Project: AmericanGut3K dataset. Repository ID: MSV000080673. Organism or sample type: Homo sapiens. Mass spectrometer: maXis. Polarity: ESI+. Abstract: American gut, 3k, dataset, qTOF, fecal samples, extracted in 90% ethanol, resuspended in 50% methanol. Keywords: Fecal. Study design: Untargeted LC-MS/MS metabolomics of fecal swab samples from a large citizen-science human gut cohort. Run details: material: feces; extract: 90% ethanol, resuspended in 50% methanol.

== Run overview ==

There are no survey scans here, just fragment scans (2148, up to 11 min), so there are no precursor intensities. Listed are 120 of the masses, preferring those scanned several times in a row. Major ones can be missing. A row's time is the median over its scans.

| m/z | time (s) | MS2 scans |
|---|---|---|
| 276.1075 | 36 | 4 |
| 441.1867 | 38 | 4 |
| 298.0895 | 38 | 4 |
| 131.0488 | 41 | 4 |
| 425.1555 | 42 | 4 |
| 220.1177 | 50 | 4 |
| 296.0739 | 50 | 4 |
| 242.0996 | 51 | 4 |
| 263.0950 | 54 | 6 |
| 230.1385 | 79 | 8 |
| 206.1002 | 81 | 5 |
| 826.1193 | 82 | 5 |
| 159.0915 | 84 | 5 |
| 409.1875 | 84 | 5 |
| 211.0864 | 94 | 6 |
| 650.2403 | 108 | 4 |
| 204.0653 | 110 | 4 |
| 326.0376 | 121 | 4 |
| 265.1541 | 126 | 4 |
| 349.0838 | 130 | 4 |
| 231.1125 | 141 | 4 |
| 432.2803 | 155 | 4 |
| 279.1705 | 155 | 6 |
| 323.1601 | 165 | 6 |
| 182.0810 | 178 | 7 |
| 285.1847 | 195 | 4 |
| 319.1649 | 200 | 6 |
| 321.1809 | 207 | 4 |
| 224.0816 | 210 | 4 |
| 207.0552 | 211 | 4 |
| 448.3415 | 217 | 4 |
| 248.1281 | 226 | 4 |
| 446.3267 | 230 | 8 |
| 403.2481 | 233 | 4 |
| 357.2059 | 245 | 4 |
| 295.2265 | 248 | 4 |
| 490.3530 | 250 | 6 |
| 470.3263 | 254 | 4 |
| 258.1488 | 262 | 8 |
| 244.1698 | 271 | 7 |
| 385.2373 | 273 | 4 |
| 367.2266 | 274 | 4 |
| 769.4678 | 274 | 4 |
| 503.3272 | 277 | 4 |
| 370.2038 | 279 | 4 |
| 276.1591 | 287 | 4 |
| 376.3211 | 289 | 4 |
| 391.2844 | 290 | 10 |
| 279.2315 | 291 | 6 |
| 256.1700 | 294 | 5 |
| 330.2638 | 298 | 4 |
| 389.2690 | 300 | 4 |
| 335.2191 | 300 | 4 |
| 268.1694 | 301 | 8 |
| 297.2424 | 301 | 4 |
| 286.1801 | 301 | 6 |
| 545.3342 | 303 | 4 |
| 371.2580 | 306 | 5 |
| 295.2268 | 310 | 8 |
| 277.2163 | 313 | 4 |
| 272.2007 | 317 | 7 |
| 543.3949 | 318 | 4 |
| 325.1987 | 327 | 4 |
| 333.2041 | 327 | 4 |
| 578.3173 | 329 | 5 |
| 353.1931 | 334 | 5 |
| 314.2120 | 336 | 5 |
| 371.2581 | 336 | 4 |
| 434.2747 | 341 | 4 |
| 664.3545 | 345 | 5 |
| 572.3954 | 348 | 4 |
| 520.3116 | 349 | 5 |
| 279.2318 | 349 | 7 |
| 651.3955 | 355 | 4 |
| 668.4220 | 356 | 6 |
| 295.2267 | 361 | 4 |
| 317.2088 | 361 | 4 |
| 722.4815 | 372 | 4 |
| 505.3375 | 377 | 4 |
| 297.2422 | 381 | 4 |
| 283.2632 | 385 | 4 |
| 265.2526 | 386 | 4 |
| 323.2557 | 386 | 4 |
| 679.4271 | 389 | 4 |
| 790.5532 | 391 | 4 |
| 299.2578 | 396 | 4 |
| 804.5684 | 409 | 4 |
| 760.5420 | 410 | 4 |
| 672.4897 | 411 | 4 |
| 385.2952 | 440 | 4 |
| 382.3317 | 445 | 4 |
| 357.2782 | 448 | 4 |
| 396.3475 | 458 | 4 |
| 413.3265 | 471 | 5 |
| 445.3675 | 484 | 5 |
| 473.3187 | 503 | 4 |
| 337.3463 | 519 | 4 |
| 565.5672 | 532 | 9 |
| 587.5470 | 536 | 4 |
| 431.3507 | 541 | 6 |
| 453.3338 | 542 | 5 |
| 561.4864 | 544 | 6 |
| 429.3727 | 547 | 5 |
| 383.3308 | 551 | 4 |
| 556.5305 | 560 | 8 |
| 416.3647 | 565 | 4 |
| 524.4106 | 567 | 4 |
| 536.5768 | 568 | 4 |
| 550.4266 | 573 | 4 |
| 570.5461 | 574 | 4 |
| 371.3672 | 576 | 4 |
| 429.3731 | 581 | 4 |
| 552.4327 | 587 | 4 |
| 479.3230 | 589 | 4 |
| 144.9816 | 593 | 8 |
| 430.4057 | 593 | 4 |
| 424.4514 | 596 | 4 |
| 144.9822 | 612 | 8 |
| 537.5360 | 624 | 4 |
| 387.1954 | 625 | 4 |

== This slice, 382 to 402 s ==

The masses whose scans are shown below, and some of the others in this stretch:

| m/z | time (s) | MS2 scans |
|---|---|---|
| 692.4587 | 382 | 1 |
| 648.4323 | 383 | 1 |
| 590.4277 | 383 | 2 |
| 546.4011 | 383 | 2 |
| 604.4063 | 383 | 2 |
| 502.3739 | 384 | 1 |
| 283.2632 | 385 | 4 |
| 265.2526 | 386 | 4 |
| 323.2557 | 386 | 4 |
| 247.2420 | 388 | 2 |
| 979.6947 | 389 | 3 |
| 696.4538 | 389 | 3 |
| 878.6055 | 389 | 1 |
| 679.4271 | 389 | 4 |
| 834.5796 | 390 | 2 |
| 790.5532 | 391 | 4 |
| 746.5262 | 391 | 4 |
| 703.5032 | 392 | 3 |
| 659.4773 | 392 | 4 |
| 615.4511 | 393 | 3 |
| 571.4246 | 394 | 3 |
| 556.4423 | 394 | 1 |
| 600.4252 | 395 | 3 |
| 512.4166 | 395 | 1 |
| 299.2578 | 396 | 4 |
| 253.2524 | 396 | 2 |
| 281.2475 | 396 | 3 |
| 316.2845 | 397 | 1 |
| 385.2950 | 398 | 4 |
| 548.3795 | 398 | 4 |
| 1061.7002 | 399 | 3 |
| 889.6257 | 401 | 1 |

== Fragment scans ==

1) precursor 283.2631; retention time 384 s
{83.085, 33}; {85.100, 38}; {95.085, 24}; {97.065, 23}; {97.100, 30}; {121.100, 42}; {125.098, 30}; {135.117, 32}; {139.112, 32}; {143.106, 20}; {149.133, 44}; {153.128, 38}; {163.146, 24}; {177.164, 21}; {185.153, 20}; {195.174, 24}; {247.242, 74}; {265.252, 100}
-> The ion is C18H35O2+. Confidence 1.00.
Annotated peaks:
  83.085 = C6H11+
  95.085 = C7H11+
  97.065 = C6H9O+
  97.100 = C7H13+
  121.100 = C9H13+
  135.117 = C10H15+
  139.112 = C9H15O+
  143.106 = C8H15O2+
  149.133 = C11H17+
  153.128 = C10H17O+
  185.153 = C11H21O2+ loss of C7H14
  195.174 = C13H23O+ loss of C5H12O
  247.242 = C18H31+ loss of 2 H2O
  265.252 = C18H33O+ loss of H2O

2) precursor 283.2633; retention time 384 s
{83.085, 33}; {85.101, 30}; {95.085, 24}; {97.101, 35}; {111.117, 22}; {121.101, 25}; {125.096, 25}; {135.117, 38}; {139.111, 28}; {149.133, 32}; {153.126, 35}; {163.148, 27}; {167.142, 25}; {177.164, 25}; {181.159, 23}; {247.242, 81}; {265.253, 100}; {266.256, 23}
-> The ion is C18H35O2+. Confidence 1.00.
Annotated peaks:
  83.085 = C6H11+
  85.101 = C6H13+
  95.085 = C7H11+
  97.101 = C7H13+
  111.117 = C8H15+
  121.101 = C9H13+
  125.096 = C8H13O+
  135.117 = C10H15+
  139.111 = C9H15O+
  149.133 = C11H17+
  153.126 = C10H17O+
  167.142 = C11H19O+
  181.159 = C12H21O+
  247.242 = C18H31+ loss of 2 H2O
  265.253 = C18H33O+ loss of H2O

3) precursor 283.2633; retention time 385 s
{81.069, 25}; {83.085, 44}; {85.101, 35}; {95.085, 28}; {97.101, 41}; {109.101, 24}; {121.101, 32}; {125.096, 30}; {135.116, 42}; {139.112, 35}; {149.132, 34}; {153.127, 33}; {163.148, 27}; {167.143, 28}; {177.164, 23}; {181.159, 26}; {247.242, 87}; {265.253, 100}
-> The ion is C18H35O2+. Confidence 1.00.
Annotated peaks:
  81.069 = C6H9+
  83.085 = C6H11+
  85.101 = C6H13+
  95.085 = C7H11+
  97.101 = C7H13+
  109.101 = C8H13+
  121.101 = C9H13+
  125.096 = C8H13O+
  135.116 = C10H15+
  139.112 = C9H15O+
  149.132 = C11H17+
  153.127 = C10H17O+
  167.143 = C11H19O+
  181.159 = C12H21O+
  247.242 = C18H31+ loss of 2 H2O
  265.253 = C18H33O+ loss of H2O

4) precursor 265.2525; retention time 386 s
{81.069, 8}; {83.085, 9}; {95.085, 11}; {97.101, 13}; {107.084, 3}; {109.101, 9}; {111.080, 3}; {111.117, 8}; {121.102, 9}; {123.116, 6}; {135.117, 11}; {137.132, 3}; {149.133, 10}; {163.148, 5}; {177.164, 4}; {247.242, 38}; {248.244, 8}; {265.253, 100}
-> The ion is C18H33O+. Confidence 1.00. Likely class: Fatty Acyls.
Annotated peaks:
  81.069 = C6H9+
  83.085 = C6H11+
  95.085 = C7H11+
  97.101 = C7H13+
  109.101 = C8H13+
  111.080 = C7H11O+
  111.117 = C8H15+
  121.102 = C9H13+
  123.116 = C9H15+
  135.117 = C10H15+
  137.132 = C10H17+
  149.133 = C11H17+
  163.148 = C12H19+
  177.164 = C13H21+ loss of C5H12O
  247.242 = C18H31+ loss of H2O
  265.253 = precursor

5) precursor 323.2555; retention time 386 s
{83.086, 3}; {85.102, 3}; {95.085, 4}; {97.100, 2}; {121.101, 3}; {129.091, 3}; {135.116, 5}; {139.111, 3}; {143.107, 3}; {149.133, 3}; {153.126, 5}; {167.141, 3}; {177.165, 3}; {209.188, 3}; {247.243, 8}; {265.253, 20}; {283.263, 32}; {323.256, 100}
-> Best ion formula, uncertain: C18H36NaO3+. Confidence 0.85.
Annotated peaks:
  83.086 = C6H11+
  85.102 = C6H13+
  95.085 = C7H11+
  121.101 = C9H13+
  129.091 = C7H13O2+
  135.116 = C10H15+
  139.111 = C9H15O+
  143.107 = C8H15O2+
  149.133 = C11H17+
  153.126 = C10H17O+
  265.253 = C18H33O+
  283.263 = C18H35O2+ loss of HNaO
  323.256 = precursor

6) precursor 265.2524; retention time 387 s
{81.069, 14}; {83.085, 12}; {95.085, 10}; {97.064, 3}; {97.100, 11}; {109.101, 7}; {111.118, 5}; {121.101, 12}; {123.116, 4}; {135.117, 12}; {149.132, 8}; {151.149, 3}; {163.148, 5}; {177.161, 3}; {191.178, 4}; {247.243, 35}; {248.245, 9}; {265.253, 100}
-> The ion is C18H33O+. Confidence 1.00. Likely class: Fatty Acyls.
Annotated peaks:
  81.069 = C6H9+
  83.085 = C6H11+
  95.085 = C7H11+
  97.064 = C6H9O+
  97.100 = C7H13+
  109.101 = C8H13+
  121.101 = C9H13+
  123.116 = C9H15+
  135.117 = C10H15+
  149.132 = C11H17+
  151.149 = C11H19+
  163.148 = C12H19+
  191.178 = C14H23+ loss of C4H10O
  265.253 = precursor

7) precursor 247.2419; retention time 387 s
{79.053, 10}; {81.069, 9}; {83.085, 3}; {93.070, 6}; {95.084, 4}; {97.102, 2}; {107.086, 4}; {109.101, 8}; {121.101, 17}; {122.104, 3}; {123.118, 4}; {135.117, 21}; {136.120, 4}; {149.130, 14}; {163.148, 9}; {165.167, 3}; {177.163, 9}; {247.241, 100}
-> The ion is C18H31+. Confidence 1.00.
Annotated peaks:
  79.053 = C6H7+
  81.069 = C6H9+
  83.085 = C6H11+
  93.070 = C7H9+
  95.084 = C7H11+
  97.102 = C7H13+
  107.086 = C8H11+
  109.101 = C8H13+
  121.101 = C9H13+
  135.117 = C10H15+
  163.148 = C12H19+ loss of C6H12
  177.163 = C13H21+ loss of C5H10
  247.241 = precursor

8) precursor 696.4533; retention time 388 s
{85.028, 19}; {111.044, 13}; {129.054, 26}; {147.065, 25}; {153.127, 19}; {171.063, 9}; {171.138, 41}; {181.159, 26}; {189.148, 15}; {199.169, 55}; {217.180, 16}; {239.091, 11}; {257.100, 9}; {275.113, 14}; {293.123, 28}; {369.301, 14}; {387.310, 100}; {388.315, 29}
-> Tentatively CCCCCCCCCC(CC(=O)OC(CCCCCCC)CC(=O)O)OC1OC(C)C(O)C(O)C1OC1OC(C)C(O)C(O)C1O or a related isomer (C34H62O13, [M+NH4]+). Confidence 0.52. Likely class: Fatty Acyls.
Annotated peaks:
  85.028 = C4H5O2+
  111.044 = C6H7O2+
  129.054 = C6H9O3+
  147.065 = C6H11O4+
  153.127 = C10H17O+
  171.138 = C10H19O2+
  181.159 = C12H21O+
  189.148 = C10H21O3+
  199.169 = C12H23O2+
  217.180 = C12H25O3+
  239.091 = C12H15O5+
  275.113 = C12H19O7+
  293.123 = C12H21O8+
  369.301 = C25H39NO+•
  387.310 = C22H43O5+
Chance of each structure for C34H62O13 [M+NH4]+:
  6% CCCCCCCCCC(CC(=O)OC(CCCCCCC)CC(=O)O)OC1OC(C)C(O)C(O)C1OC1OC(C)C(O)C(O)C1O
  6% CCCCCCCCCC(CC(=O)O)OC(=O)CC(CCCCCCC)OC1OC(C)C(O)C(O)C1OC1OC(C)C(O)C(O)C1O
  88% something else

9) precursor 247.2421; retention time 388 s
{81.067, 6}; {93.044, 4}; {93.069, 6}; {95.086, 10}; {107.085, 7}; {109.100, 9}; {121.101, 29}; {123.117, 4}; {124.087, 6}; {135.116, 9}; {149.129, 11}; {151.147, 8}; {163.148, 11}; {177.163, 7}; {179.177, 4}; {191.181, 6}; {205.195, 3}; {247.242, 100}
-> The ion is C18H31+. Confidence 1.00.
Annotated peaks:
  93.069 = C7H9+
  95.086 = C7H11+
  107.085 = C8H11+
  121.101 = C9H13+
  123.117 = C9H15+
  135.116 = C10H15+
  151.147 = C11H19+ loss of C7H12
  163.148 = C12H19+ loss of C6H12
  177.163 = C13H21+ loss of C5H10
  205.195 = C15H25+ loss of C3H6
  247.242 = precursor

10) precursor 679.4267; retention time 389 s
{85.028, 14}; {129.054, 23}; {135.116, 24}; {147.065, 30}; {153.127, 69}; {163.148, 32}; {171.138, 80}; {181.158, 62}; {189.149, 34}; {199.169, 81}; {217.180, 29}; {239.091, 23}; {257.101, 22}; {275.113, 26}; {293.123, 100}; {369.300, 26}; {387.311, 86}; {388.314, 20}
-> Elutes with scan 8, and together they fit one molecule, C34H62O13, as [M+NH4]+ there and [M+H]+ here. Tentatively CCCCCCCCCC(CC(=O)OC(CCCCCCC)CC(=O)O)OC1OC(C)C(O)C(O)C1OC1OC(C)C(O)C(O)C1O or a related isomer (C34H62O13, [M+H]+). Confidence 0.52.
Annotated peaks:
  85.028 = C4H5O2+
  129.054 = C6H9O3+
  135.116 = C10H15+
  147.065 = C6H11O4+
  153.127 = C10H17O+
  163.148 = C12H19+
  171.138 = C10H19O2+
  181.158 = C12H21O+
  199.169 = C12H23O2+
  239.091 = C12H15O5+
  257.101 = C12H17O6+
  275.113 = C12H19O7+
  293.123 = C12H21O8+
  369.300 = C22H41O4+
Chance of each structure for C34H62O13 [M+H]+:
  18% CCCCCCCCCC(CC(=O)OC(CCCCCCC)CC(=O)O)OC1OC(C)C(O)C(O)C1OC1OC(C)C(O)C(O)C1O
  14% CCCCCCCCCC(CC(=O)O)OC(=O)CC(CCCCCCC)OC1OC(C)C(O)C(O)C1OC1OC(C)C(O)C(O)C1O
  68% something else

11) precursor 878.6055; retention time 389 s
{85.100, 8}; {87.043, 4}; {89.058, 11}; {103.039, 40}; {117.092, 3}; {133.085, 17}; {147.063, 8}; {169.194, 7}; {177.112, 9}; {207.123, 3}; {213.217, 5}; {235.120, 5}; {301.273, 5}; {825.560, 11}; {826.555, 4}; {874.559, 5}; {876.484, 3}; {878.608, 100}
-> Low-mass fragments fit 169.194 C12H25+, 103.039 C4H7O3+, 85.100 C6H13+.

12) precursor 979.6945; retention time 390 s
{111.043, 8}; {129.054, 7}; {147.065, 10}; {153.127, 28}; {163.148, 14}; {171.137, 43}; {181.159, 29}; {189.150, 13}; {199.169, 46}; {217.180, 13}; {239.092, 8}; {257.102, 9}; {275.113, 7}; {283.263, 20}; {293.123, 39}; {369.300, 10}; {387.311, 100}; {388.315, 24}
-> Best ion formula, uncertain: C48H100NO18+. The selected precursor is its M+1 isotope peak. Confidence 0.61.

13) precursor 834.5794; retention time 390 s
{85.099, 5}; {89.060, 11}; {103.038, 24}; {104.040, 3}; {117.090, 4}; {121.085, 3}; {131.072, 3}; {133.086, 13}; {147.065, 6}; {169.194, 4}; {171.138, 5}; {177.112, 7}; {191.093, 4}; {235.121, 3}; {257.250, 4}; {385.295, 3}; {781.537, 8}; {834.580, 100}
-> Low-mass fragments fit 171.138 C10H19O2+, 169.194 C12H25+, 121.085 C5H13O3+, 89.060 C4H9O2+.

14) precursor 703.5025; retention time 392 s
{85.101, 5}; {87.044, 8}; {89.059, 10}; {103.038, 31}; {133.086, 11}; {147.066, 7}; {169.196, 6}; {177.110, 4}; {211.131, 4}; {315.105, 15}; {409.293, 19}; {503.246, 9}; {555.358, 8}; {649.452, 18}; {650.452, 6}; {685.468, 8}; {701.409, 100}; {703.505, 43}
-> Low-mass fragments fit 133.086 C6H13O3+, 103.038 C4H7O3+, 89.059 C4H9O2+, 87.044 C4H7O2+.

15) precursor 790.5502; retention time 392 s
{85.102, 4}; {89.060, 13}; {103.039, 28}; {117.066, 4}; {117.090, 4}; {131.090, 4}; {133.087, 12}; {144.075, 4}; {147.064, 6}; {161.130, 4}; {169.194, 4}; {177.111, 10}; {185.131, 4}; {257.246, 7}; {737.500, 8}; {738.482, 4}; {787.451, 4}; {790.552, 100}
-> Ion C38H80NO15+, likely [M+NH4]+ of C38H76O15; structure open. This scan alone may not settle the call. Confidence 0.92.
Annotated peaks:
  85.102 = C6H13+
  89.060 = C4H9O2+
  103.039 = C4H7O3+
  133.087 = C6H13O3+
  147.064 = C6H11O4+
  177.111 = C8H17O4+
  185.131 = C14H17+
  737.500 = C38H73O13+ loss of 2 H2O + NH3
  790.552 = precursor

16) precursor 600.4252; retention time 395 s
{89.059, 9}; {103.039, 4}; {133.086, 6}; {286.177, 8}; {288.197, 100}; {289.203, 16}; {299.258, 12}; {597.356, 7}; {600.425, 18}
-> Low-mass fragments fit 133.086 C6H13O3+, 89.059 C4H9O2+.

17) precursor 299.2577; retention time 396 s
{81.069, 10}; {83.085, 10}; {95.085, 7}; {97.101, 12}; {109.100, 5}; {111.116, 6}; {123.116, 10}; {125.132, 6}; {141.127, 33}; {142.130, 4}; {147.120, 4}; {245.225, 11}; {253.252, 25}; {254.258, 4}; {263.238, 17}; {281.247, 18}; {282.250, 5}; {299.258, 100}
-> The ion is C18H35O3+. Confidence 1.00. Likely class: Fatty Acyls.
Annotated peaks:
  81.069 = C6H9+
  83.085 = C6H11+
  95.085 = C7H11+
  97.101 = C7H13+
  109.100 = C8H13+
  111.116 = C8H15+
  123.116 = C9H15+
  125.132 = C9H17+
  141.127 = C9H17O+
  245.225 = C18H29+ loss of 3 H2O
  253.252 = C17H33O+ loss of CH2O2
  281.247 = C18H33O2+ loss of H2O
  299.258 = precursor

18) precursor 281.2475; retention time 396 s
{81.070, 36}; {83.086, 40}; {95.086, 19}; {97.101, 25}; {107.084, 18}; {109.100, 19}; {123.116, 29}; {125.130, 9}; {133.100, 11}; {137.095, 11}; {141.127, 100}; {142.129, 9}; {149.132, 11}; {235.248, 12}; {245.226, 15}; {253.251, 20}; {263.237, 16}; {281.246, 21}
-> The ion is C18H33O2+. Confidence 1.00.
Annotated peaks:
  81.070 = C6H9+
  83.086 = C6H11+
  95.086 = C7H11+
  97.101 = C7H13+
  107.084 = C8H11+
  109.100 = C8H13+
  123.116 = C9H15+
  133.100 = C10H13+
  137.095 = C9H13O+
  141.127 = C9H17O+
  149.132 = C11H17+
  245.226 = C18H29+ loss of 2 H2O
  253.251 = C17H33O+ loss of CO
  263.237 = C18H31O+ loss of H2O
  281.246 = precursor

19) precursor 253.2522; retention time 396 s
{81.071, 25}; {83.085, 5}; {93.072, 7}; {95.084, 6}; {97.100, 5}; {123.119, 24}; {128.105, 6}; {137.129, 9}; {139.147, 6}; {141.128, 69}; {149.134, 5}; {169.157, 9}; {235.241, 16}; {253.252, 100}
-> Ion C17H33O+, likely [M+H]+ of C17H32O; structure open. This scan alone may not settle the call. Confidence 0.73.
Annotated peaks:
  83.085 = C6H11+
  97.100 = C7H13+
  139.147 = C10H19+
  141.128 = C9H17O+
  235.241 = C17H31+ loss of H2O
  253.252 = precursor

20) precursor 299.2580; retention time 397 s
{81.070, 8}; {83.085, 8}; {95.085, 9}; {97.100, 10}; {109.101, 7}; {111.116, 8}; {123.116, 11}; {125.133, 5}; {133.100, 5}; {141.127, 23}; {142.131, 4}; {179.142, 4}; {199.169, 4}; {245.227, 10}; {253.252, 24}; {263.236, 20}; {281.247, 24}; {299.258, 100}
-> The ion is C18H35O3+. Confidence 1.00.
Annotated peaks:
  81.070 = C6H9+
  83.085 = C6H11+
  95.085 = C7H11+
  109.101 = C8H13+
  111.116 = C8H15+
  123.116 = C9H15+
  133.100 = C10H13+
  141.127 = C9H17O+
  199.169 = C12H23O2+
  245.227 = C18H29+ loss of 3 H2O
  253.252 = C17H33O+ loss of CH2O2
  263.236 = C18H31O+ loss of 2 H2O
  281.247 = C18H33O2+ loss of H2O
  299.258 = precursor

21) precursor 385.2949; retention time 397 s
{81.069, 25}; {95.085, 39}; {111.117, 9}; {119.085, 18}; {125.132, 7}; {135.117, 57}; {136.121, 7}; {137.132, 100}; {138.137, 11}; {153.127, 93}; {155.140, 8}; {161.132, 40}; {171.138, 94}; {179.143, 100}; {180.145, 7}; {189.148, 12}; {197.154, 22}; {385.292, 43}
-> Best ion formula, uncertain: C22H41O5+. Confidence 0.72.
Annotated peaks:
  81.069 = C6H9+
  95.085 = C7H11+
  111.117 = C8H15+
  119.085 = C9H11+
  125.132 = C9H17+
  135.117 = C10H15+
  137.132 = C10H17+
  153.127 = C10H17O+
  161.132 = C12H17+
  171.138 = C10H19O2+
  179.143 = C12H19O+
  189.148 = C10H21O3+
  197.154 = C12H21O2+
  385.292 = precursor

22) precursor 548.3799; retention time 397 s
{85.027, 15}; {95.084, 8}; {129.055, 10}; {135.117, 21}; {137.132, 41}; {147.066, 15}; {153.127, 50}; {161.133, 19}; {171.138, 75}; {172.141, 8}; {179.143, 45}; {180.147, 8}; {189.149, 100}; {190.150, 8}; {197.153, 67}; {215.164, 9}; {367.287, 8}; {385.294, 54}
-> Ion C28H54NO9+, likely [M+NH4]+ of C28H50O9; structure open. Confidence 0.95. Likely class: Fatty Acyls.
Annotated peaks:
  85.027 = C4H5O2+
  129.055 = C6H9O3+
  135.117 = C10H15+
  137.132 = C10H17+
  153.127 = C10H17O+
  161.133 = C12H17+
  171.138 = C10H19O2+
  179.143 = C12H19O+
  189.149 = C10H21O3+
  197.153 = C12H21O2+
  215.164 = C12H23O3+
  385.294 = C22H41O5+
Chance of each structure for C28H50O9 [M+NH4]+:
  29% CCCCCCC=CCC(CC(=O)OC(CCCCCCC)CC(=O)O)OC1OC(C)C(O)C(O)C1O
  4% CCCCCCC=CCC(CC(=O)O)OC(=O)CC(CCCCCCC)OC1OC(C)C(O)C(O)C1O (in silico)
  67% something else

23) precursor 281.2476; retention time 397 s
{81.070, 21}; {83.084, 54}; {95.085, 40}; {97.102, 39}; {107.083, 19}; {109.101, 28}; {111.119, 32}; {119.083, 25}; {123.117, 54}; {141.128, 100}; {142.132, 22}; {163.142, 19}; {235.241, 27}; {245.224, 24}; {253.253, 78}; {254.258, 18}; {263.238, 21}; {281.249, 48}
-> The ion is C18H33O2+. Confidence 1.00.
Annotated peaks:
  81.070 = C6H9+
  83.084 = C6H11+
  95.085 = C7H11+
  97.102 = C7H13+
  109.101 = C8H13+
  123.117 = C9H15+
  141.128 = C9H17O+
  235.241 = C17H31+ loss of CH2O2
  253.253 = C17H33O+ loss of CO
  281.249 = precursor

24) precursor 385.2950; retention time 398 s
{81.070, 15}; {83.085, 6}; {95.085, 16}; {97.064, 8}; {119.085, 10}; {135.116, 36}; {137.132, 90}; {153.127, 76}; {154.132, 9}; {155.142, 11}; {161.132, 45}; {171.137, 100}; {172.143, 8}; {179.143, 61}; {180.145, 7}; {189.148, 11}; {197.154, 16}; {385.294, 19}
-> Best ion formula, uncertain: C22H41O5+. Confidence 0.72.
Annotated peaks:
  81.070 = C6H9+
  83.085 = C6H11+
  95.085 = C7H11+
  97.064 = C6H9O+
  119.085 = C9H11+
  135.116 = C10H15+
  137.132 = C10H17+
  153.127 = C10H17O+
  155.142 = C10H19O+
  161.132 = C12H17+
  171.137 = C10H19O2+
  179.143 = C12H19O+
  189.148 = C10H21O3+
  197.154 = C12H21O2+
  385.294 = precursor

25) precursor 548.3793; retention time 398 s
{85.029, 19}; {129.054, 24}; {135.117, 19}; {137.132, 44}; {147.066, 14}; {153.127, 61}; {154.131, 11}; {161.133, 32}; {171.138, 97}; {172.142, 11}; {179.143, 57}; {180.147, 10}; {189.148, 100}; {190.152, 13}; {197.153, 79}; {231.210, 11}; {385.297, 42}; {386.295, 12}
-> The ion is C28H54NO9+. Confidence 1.00.
Annotated peaks:
  85.029 = C4H5O2+
  129.054 = C6H9O3+
  135.117 = C10H15+
  137.132 = C10H17+
  153.127 = C10H17O+
  161.133 = C12H17+
  171.138 = C10H19O2+
  179.143 = C12H19O+
  189.148 = C10H21O3+
  197.153 = C12H21O2+
  231.210 = C17H27+
  385.297 = C25H39NO2+•

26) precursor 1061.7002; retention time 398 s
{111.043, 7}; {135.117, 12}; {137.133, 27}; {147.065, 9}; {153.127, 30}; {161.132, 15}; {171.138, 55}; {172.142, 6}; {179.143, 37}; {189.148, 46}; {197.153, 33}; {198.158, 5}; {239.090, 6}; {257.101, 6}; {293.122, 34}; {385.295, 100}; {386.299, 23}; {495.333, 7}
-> Appears at about the same time as scan 22, and together they fit one molecule, C28H50O9, as [M+NH4]+ there and [2M+H]+ here. That would make the ion C56H101O18+.
Annotated peaks:
  111.043 = C6H7O2+
  135.117 = C10H15+
  137.133 = C10H17+
  147.065 = C6H11O4+
  153.127 = C10H17O+
  161.132 = C12H17+
  171.138 = C10H19O2+
  179.143 = C12H19O+
  189.148 = C10H21O3+
  197.153 = C12H21O2+
  239.090 = C12H15O5+
  257.101 = C12H17O6+
  293.122 = C12H21O8+
  385.295 = C22H41O5+

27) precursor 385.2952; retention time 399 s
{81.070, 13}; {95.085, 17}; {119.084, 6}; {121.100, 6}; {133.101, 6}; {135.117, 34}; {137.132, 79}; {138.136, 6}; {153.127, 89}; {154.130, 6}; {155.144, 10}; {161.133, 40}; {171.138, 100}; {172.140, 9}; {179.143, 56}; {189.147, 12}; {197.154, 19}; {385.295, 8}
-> Best ion formula, uncertain: C22H41O5+. Confidence 0.72.
Annotated peaks:
  81.070 = C6H9+
  95.085 = C7H11+
  119.084 = C9H11+
  133.101 = C10H13+
  135.117 = C10H15+
  137.132 = C10H17+
  153.127 = C10H17O+
  171.138 = C10H19O2+
  179.143 = C12H19O+
  189.147 = C10H21O3+
  197.154 = C12H21O2+
  385.295 = precursor

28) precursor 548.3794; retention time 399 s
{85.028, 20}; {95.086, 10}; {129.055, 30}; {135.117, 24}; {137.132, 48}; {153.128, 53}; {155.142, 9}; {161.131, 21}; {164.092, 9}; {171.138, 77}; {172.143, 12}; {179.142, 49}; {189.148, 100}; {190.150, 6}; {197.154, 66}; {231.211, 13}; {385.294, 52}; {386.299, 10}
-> Ion C28H54NO9+, likely [M+NH4]+ of C28H50O9; structure open. Confidence 0.96. Likely class: Fatty Acyls.
Annotated peaks:
  85.028 = C4H5O2+
  95.086 = C7H11+
  129.055 = C6H9O3+
  135.117 = C10H15+
  137.132 = C10H17+
  153.128 = C10H17O+
  155.142 = C10H19O+
  171.138 = C10H19O2+
  189.148 = C10H21O3+
  197.154 = C12H21O2+
  231.211 = C17H27+
  385.294 = C22H41O5+
Chance of each structure for C28H50O9 [M+NH4]+:
  29% CCCCCCC=CCC(CC(=O)OC(CCCCCCC)CC(=O)O)OC1OC(C)C(O)C(O)C1O
  4% CCCCCCC=CCC(CC(=O)O)OC(=O)CC(CCCCCCC)OC1OC(C)C(O)C(O)C1O (in silico)
  67% something else

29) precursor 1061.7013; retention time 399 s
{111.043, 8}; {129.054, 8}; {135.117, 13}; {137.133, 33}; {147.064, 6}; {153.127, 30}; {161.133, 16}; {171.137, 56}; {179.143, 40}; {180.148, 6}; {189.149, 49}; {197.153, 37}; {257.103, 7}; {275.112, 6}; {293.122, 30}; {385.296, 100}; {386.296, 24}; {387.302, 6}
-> Comes out with scan 22, and together they fit one molecule, C28H50O9, as [M+NH4]+ there and [2M+H]+ here. So this ion is probably C56H101O18+.
Annotated peaks:
  111.043 = C6H7O2+
  129.054 = C6H9O3+
  135.117 = C10H15+
  137.133 = C10H17+
  153.127 = C10H17O+
  161.133 = C12H17+
  171.137 = C10H19O2+
  179.143 = C12H19O+
  189.149 = C10H21O3+
  197.153 = C12H21O2+
  275.112 = C12H19O7+
  293.122 = C12H21O8+

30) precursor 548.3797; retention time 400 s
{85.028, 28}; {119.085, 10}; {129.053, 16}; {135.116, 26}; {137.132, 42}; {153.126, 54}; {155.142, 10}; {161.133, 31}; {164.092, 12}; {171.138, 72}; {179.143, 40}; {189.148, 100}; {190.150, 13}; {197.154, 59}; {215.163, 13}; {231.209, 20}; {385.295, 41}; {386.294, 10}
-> Ion C28H54NO9+, likely [M+NH4]+ of C28H50O9; structure open. Confidence 0.95. Likely class: Fatty Acyls.
Annotated peaks:
  85.028 = C4H5O2+
  119.085 = C9H11+
  135.116 = C10H15+
  137.132 = C10H17+
  153.126 = C10H17O+
  161.133 = C12H17+
  164.092 = C6H14NO4+
  171.138 = C10H19O2+
  179.143 = C12H19O+
  189.148 = C10H21O3+
  197.154 = C12H21O2+
  215.163 = C12H23O3+
  231.209 = C17H27+
  385.295 = C22H41O5+
Chance of each structure for C28H50O9 [M+NH4]+:
  29% CCCCCCC=CCC(CC(=O)OC(CCCCCCC)CC(=O)O)OC1OC(C)C(O)C(O)C1O
  4% CCCCCCC=CCC(CC(=O)O)OC(=O)CC(CCCCCCC)OC1OC(C)C(O)C(O)C1O (in silico)
  67% something else

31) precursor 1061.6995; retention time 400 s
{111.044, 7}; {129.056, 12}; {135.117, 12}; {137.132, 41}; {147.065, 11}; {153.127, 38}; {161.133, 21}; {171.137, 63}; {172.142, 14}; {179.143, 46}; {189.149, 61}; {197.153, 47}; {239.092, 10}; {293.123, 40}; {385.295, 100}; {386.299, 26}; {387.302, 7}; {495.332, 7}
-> Elutes with scan 22, and the two masses fit one molecule, C28H50O9, as [M+NH4]+ there and [2M+H]+ here. Tentatively CCCCC=CCC(CC(=O)OC(CCCCCCCCC)CC(=O)O)OC1OC(C)C(O)C(O)C1O or a related isomer (C28H50O9, [2M+H]+). Another ion of the same compound would help confirm this. Confidence 0.51.
Annotated peaks:
  111.044 = C6H7O2+
  135.117 = C10H15+
  137.132 = C10H17+
  147.065 = C6H11O4+
  153.127 = C10H17O+
  161.133 = C12H17+
  171.137 = C10H19O2+
  179.143 = C12H19O+
  189.149 = C10H21O3+
  197.153 = C12H21O2+
  293.123 = C12H21O8+
  385.295 = C22H41O5+
  495.332 = C28H47O7+

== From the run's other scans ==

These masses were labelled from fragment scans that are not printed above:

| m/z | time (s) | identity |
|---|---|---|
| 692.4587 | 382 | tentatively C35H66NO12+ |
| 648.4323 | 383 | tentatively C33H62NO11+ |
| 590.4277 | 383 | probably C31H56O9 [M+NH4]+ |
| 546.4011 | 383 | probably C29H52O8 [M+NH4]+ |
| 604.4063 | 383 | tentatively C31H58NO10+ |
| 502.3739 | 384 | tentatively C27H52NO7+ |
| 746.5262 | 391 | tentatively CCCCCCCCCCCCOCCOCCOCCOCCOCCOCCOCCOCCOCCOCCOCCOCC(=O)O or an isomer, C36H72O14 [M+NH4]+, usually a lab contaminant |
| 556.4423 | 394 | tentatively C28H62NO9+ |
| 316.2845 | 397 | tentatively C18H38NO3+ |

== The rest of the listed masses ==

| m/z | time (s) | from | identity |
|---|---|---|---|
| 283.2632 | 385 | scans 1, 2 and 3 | C18H35O2+ |
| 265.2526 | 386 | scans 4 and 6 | C18H33O+ |
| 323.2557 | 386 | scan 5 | tentatively C18H36NaO3+ |
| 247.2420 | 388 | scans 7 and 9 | C18H31+ |
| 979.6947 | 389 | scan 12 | perhaps an isotope peak of C48H100NO18+ |
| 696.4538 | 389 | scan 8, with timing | probably [M+NH4]+ of the molecule that gives 679.4271 (C34H62O13) |
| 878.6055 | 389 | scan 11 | no label |
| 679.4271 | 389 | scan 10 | tentatively CCCCCCCCCC(CC(=O)OC(CCCCCCC)CC(=O)O)OC1OC(C)C(O)C(O)C1OC1OC(C)C(O)C(O)C1O or an isomer, C34H62O13 [M+H]+ |
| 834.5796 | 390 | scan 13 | no label |
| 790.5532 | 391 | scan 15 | probably C38H76O15 [M+NH4]+ |
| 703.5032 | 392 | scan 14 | no label |
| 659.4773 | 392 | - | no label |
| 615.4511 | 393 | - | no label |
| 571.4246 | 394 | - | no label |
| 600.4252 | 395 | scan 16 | no label |
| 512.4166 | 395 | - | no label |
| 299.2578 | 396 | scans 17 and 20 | C18H35O3+ |
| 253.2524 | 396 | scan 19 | probably C17H32O [M+H]+ |
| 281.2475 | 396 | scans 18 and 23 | C18H33O2+ |
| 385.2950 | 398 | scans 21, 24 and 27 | tentatively C22H41O5+ |
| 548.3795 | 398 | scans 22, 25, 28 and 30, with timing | probably [M+NH4]+ of the molecule that gives 1061.7002 (C28H50O9) |
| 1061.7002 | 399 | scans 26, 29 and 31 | tentatively CCCCC=CCC(CC(=O)OC(CCCCCCCCC)CC(=O)O)OC1OC(C)C(O)C(O)C1O or an isomer, C28H50O9 [2M+H]+ |
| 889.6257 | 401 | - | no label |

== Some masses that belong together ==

- At 389 s, 2 masses probably come from one molecule, tentatively CCCCCCCCCC(CC(=O)OC(CCCCCCC)CC(=O)O)OC1OC(C)C(O)C(O)C1OC1OC(C)C(O)C(O)C1O or an isomer (C34H62O13): 679.4271 [M+H]+ and 696.4538 [M+NH4]+.
- At 399 s, 2 masses probably come from one molecule, tentatively CCCCC=CCC(CC(=O)OC(CCCCCCCCC)CC(=O)O)OC1OC(C)C(O)C(O)C1O or an isomer (C28H50O9): 1061.7002 [2M+H]+ and 548.3795 [M+NH4]+.